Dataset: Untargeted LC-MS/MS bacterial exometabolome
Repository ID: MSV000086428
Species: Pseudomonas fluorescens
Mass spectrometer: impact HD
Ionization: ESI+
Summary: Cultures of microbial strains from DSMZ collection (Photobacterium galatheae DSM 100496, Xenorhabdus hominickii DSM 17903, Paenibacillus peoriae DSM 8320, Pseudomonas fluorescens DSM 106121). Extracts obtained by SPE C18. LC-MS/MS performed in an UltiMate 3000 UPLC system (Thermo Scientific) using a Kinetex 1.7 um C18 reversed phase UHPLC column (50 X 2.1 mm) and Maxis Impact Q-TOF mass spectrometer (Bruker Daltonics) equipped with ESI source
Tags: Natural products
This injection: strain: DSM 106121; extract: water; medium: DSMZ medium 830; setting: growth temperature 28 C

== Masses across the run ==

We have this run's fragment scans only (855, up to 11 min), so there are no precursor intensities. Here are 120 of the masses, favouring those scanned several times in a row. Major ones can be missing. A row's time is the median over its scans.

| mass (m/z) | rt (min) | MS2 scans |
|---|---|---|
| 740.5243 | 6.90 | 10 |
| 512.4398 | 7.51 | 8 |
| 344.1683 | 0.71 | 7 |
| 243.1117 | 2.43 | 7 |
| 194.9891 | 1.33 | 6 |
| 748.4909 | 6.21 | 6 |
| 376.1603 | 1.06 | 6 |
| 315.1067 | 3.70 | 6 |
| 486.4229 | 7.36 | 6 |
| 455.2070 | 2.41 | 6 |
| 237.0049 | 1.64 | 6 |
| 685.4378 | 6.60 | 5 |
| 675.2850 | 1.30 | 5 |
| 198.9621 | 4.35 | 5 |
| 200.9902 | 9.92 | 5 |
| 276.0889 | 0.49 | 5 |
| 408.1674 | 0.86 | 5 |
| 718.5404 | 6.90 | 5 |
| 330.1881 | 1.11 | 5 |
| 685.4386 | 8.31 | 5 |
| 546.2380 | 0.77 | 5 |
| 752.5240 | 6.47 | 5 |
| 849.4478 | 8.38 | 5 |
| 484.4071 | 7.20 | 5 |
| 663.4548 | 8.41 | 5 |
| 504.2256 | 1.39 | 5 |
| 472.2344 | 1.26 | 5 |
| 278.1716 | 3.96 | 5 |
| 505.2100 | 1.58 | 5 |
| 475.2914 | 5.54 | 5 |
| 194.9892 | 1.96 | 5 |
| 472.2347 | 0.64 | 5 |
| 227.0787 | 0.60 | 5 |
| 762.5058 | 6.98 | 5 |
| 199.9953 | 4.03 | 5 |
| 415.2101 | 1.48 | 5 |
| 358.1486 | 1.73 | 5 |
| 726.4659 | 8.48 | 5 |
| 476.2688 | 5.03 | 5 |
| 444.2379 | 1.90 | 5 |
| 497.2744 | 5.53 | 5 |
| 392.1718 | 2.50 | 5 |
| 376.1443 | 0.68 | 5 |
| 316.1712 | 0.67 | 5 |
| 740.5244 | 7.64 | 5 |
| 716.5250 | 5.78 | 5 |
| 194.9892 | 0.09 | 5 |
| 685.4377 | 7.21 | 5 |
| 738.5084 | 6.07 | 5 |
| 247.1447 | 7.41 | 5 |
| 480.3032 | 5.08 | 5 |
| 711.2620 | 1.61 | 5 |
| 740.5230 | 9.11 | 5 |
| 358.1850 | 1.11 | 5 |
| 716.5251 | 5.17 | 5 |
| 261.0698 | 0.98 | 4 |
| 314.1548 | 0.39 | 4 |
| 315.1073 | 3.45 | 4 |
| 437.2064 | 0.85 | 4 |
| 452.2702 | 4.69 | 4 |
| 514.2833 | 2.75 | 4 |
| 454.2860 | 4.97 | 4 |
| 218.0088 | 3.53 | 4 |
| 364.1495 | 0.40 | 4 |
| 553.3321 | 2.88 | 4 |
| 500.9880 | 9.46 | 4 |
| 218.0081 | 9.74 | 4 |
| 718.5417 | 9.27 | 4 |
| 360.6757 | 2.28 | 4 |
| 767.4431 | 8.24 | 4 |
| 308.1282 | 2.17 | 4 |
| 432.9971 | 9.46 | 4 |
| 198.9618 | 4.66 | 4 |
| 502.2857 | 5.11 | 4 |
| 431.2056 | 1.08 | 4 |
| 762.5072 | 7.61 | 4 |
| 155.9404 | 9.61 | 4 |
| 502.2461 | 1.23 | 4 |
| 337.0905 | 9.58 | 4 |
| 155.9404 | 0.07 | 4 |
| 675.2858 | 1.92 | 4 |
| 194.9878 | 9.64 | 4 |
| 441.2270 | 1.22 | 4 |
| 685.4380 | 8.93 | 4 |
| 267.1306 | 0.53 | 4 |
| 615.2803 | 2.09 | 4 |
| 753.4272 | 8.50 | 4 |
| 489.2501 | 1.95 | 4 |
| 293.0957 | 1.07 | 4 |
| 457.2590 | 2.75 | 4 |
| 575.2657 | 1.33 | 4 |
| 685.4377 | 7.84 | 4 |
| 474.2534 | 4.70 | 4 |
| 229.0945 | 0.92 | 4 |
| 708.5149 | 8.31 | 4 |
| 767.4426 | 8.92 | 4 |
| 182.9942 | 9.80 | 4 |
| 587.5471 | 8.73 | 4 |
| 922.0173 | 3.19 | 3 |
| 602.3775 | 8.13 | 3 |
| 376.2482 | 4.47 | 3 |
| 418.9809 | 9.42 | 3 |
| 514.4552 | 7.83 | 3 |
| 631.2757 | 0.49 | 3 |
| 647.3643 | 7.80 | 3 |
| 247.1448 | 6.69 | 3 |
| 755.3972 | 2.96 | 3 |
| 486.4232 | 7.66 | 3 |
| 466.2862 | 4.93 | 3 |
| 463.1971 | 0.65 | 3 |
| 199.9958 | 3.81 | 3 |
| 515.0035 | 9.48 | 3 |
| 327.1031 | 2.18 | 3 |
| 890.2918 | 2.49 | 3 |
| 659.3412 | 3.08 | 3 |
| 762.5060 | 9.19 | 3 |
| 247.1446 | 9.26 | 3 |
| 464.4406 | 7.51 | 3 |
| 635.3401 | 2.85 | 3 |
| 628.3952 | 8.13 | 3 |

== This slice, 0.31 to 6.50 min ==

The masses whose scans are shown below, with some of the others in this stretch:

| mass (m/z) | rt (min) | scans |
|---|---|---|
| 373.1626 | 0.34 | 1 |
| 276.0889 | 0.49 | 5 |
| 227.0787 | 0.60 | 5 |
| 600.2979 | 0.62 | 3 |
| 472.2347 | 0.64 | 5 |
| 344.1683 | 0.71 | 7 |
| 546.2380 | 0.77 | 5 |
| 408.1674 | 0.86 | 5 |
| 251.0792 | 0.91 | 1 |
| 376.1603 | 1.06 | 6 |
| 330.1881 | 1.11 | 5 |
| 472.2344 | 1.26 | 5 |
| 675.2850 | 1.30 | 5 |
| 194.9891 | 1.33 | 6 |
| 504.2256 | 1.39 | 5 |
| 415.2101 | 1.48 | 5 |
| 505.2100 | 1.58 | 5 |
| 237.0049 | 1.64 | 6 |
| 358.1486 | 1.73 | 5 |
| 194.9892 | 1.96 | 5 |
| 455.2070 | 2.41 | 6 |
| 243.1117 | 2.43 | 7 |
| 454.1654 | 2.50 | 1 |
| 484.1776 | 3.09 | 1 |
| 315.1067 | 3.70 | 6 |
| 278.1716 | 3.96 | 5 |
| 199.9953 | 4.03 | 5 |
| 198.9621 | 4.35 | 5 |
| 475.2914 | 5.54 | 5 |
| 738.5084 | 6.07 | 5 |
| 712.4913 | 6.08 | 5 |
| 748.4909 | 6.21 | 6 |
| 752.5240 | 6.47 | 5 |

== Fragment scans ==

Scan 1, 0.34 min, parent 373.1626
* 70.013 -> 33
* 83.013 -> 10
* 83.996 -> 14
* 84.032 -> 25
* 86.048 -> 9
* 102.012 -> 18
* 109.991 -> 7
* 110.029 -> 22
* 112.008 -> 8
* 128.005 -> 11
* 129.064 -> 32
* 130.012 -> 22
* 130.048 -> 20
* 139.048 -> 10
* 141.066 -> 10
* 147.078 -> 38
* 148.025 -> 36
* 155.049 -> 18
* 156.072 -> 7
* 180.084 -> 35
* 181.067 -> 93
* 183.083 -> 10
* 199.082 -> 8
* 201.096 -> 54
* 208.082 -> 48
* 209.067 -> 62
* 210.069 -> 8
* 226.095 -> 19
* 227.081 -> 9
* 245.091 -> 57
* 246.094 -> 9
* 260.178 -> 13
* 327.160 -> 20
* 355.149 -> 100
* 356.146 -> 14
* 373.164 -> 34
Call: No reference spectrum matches. No confident formula. Precursor loses H2O to 355.149. Small ions: 83.013 C4H3O2+.

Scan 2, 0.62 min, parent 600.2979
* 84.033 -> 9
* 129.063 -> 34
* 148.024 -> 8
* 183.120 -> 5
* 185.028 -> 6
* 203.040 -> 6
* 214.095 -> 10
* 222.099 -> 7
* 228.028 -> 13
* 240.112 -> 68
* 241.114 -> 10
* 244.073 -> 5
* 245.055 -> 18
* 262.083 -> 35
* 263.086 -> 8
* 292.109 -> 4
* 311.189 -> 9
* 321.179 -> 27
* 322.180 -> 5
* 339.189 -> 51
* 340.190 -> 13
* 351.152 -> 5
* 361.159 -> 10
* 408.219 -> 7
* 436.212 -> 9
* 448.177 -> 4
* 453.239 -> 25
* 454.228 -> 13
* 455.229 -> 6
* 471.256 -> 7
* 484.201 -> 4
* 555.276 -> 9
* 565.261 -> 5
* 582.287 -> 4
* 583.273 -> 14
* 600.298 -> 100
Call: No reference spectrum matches. No confident formula. Precursor loses CH3NO to 555.276, C5H7NO3 to 471.256.

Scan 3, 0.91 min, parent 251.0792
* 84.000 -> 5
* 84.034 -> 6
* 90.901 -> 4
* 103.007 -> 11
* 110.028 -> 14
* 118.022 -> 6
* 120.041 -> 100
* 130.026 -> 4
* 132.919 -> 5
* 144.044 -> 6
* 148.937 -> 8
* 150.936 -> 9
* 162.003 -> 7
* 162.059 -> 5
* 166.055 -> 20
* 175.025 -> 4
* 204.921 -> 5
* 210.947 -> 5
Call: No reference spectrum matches. No confident formula.

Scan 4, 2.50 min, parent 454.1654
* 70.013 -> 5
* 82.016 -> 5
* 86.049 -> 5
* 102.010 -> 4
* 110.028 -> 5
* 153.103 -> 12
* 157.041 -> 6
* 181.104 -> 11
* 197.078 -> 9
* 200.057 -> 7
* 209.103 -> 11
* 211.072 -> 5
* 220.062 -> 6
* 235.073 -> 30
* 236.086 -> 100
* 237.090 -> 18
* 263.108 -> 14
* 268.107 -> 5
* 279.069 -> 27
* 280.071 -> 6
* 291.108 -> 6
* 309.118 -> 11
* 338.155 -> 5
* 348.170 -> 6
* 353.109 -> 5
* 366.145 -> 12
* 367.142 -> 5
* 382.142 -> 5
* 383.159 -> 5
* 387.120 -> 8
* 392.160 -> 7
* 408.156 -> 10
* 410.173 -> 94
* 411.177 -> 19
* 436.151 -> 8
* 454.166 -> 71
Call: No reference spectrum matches. Candidate ion formulas, none certain: C20H28N3O7S+, score 0.24. Precursor loses CO2 to 410.173. Small ions: 153.103 C8H13N2O+.

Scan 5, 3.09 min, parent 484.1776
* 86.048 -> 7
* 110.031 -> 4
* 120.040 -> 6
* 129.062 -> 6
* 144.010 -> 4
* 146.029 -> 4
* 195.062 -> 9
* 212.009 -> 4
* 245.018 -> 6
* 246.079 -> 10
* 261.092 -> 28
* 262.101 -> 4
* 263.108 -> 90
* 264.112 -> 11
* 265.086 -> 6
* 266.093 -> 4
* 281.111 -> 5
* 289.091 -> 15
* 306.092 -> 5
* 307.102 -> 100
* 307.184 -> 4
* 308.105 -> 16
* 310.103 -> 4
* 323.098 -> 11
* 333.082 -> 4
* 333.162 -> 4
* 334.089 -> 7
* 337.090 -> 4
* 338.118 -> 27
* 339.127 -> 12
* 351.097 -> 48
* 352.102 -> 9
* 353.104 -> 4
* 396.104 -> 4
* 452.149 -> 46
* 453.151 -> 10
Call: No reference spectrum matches. No confident formula. Precursor loses CH4O to 452.149, C6H10O4 to 338.118.

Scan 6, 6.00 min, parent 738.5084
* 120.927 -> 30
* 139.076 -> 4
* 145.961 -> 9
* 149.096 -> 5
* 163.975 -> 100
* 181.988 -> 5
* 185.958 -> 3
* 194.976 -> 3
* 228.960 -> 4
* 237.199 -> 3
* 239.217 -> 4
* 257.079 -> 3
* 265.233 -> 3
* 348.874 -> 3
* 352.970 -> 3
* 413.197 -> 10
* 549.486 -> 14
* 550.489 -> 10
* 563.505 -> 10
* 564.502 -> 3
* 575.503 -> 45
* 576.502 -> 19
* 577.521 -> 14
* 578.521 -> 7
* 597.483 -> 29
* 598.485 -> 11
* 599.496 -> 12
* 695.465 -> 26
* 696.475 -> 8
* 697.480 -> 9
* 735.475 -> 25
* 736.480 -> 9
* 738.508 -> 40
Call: A weak lead: PE 36:5, C41H72NO8P, [M+H]+.
Fragment ions:
  m/z 149.096 C10H13O+
  m/z 163.975 C3H3NO5P+
  m/z 549.486 C35H65O4+
  m/z 563.505 C36H67O4+
  m/z 575.503 C37H67O4+
  m/z 576.502 C36H66NO4+
  m/z 577.521 C37H69O4+
  m/z 695.465 C39H68O8P+ (loss of C2H5N)
  m/z 697.480 C39H70O8P+ (loss of C2H3N)
  m/z 738.508 precursor

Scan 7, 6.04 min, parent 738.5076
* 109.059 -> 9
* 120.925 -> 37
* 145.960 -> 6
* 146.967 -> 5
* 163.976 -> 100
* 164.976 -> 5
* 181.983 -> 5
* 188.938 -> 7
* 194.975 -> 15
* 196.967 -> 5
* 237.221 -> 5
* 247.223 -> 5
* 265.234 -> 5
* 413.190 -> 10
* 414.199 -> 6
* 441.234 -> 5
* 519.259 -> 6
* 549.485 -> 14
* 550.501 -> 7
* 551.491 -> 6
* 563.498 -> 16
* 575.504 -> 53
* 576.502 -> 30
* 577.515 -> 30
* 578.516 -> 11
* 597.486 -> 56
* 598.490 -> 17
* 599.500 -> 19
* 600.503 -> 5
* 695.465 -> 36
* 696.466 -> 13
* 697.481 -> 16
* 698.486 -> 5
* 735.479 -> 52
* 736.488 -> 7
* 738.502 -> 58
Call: Best ion formula, uncertain: C41H73NO8P+.

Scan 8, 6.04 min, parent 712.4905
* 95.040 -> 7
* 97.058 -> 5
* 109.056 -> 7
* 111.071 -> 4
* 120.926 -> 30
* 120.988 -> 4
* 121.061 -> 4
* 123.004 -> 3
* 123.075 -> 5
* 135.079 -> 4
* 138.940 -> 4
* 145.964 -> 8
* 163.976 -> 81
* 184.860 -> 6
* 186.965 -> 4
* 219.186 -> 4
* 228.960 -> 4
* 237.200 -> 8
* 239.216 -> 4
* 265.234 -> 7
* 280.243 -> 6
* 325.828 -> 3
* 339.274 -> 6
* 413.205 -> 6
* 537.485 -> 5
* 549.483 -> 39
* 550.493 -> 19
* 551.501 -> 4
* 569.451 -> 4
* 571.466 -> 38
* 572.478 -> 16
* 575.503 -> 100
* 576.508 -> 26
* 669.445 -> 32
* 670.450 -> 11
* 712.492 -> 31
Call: A weak lead: PE 32:1, C37H72NO8P, [M+Na]+.
Fragment ions:
  m/z 135.079 C7H12NaO+
  m/z 145.964 C3HNO4P+
  m/z 413.205 C19H35NaO6P+
  m/z 571.466 C35H64NaO4+
  m/z 575.503 C35H68NaO4+
  m/z 669.445 C35H67NaO8P+ (loss of C2H5N)
  m/z 712.492 precursor

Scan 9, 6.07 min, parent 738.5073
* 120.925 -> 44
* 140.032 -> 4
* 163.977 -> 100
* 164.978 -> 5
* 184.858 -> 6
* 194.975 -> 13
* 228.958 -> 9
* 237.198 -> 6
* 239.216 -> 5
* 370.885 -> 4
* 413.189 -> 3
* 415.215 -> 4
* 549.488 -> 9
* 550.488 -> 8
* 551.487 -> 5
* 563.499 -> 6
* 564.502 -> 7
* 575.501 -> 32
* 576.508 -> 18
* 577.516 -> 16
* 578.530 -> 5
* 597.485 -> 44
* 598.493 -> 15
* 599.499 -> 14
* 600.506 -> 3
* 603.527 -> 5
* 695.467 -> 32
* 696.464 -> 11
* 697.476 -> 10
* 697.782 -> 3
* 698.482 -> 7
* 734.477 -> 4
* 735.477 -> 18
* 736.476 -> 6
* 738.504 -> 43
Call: Best ion formula, uncertain: C41H73NO8P+.

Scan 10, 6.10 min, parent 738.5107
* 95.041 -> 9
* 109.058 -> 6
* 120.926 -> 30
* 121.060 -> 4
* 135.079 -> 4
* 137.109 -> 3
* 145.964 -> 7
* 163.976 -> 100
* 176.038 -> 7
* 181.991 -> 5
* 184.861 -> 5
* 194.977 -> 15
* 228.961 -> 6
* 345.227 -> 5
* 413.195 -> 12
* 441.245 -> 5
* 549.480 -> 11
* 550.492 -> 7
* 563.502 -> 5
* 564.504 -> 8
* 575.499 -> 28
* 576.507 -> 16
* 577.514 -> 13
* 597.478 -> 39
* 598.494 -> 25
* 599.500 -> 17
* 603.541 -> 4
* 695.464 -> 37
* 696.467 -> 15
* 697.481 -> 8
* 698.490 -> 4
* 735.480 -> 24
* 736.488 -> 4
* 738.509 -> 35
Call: Best ion formula, uncertain: C41H73NO8P+.
Fragment ions:
  m/z 145.964 C3HNO4P+
  m/z 563.502 C36H67O4+
  m/z 598.494 C35H69NO4P+
  m/z 695.464 C39H68O8P+ (loss of C2H5N)
  m/z 697.481 C39H70O8P+ (loss of C2H3N)
  m/z 738.509 precursor

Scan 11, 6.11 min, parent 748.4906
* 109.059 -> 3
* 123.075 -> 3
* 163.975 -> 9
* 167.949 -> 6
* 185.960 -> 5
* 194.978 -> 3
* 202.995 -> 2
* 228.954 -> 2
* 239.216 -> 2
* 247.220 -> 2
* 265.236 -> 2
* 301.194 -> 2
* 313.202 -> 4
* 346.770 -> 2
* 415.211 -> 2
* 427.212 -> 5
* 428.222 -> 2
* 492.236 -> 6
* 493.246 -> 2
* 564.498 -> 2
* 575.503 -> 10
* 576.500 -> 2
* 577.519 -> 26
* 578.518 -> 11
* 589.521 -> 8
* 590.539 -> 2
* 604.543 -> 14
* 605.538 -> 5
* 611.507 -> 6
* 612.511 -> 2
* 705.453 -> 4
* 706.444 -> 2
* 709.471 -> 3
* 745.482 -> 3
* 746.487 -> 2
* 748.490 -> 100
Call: Best ion formula, uncertain: C40H72NNaO8P+.
Fragment ions:
  m/z 163.975 C3H3NO5P+
  m/z 313.202 C17H29O5+
  m/z 428.222 C21H35NO6P+
  m/z 705.453 C38H67NaO8P+ (loss of C2H5N)
  m/z 706.444 C37H66NNaO8P+ (loss of C3H6)

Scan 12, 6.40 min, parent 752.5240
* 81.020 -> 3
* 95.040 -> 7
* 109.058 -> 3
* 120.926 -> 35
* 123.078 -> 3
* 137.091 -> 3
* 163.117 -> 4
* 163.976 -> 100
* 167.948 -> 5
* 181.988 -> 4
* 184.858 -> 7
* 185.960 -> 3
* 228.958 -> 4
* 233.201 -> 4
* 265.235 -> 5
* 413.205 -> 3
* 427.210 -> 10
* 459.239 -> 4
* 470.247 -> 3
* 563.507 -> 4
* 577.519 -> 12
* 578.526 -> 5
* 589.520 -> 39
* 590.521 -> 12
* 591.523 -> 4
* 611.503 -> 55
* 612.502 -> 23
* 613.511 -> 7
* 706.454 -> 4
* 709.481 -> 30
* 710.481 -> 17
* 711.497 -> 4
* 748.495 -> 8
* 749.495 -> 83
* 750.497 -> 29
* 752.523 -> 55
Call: Best ion formula, uncertain: C40H76NNaO8P+.

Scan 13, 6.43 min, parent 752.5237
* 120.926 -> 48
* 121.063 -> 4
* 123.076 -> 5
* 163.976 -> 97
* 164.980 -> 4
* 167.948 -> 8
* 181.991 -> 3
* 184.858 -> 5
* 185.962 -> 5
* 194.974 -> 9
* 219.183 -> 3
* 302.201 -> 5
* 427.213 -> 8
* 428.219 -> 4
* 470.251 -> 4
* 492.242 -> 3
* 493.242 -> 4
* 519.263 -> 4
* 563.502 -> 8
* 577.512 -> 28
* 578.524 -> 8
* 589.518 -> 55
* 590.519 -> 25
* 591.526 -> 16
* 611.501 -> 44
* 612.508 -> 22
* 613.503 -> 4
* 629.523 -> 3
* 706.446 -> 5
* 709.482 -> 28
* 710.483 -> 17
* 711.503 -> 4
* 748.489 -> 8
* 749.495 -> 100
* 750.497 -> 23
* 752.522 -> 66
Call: Best ion formula, uncertain: C40H76NNaO8P+.

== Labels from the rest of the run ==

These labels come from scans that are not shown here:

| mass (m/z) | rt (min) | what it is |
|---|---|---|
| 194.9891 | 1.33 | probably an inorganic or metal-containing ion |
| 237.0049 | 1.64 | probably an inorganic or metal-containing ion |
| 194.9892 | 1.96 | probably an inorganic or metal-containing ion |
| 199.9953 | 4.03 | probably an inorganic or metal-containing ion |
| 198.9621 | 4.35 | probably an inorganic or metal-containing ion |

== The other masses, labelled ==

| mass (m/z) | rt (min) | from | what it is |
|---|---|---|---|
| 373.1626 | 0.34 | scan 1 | unlabelled |
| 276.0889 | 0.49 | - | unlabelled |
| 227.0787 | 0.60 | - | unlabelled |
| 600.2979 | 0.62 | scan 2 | unlabelled |
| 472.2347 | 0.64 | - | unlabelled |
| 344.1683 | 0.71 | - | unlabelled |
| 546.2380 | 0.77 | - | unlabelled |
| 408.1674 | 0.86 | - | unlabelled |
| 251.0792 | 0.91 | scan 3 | unlabelled |
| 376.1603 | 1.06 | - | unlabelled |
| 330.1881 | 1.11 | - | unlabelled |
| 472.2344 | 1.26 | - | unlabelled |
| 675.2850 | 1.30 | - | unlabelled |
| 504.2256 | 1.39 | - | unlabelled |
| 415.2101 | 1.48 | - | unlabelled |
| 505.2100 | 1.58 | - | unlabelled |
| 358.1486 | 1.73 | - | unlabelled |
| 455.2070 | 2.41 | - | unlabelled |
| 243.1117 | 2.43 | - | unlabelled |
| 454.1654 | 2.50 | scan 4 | unlabelled |
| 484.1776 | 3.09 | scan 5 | unlabelled |
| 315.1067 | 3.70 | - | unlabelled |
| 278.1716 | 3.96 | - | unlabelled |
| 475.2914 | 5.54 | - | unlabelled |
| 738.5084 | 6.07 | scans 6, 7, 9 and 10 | tentatively PE 36:5, C41H72NO8P [M+H]+ |
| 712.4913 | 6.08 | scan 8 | tentatively PE 32:1, C37H72NO8P [M+Na]+ |
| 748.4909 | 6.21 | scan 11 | tentatively C40H72NNaO8P+ |
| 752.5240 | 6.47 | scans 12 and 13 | tentatively C40H76NNaO8P+ |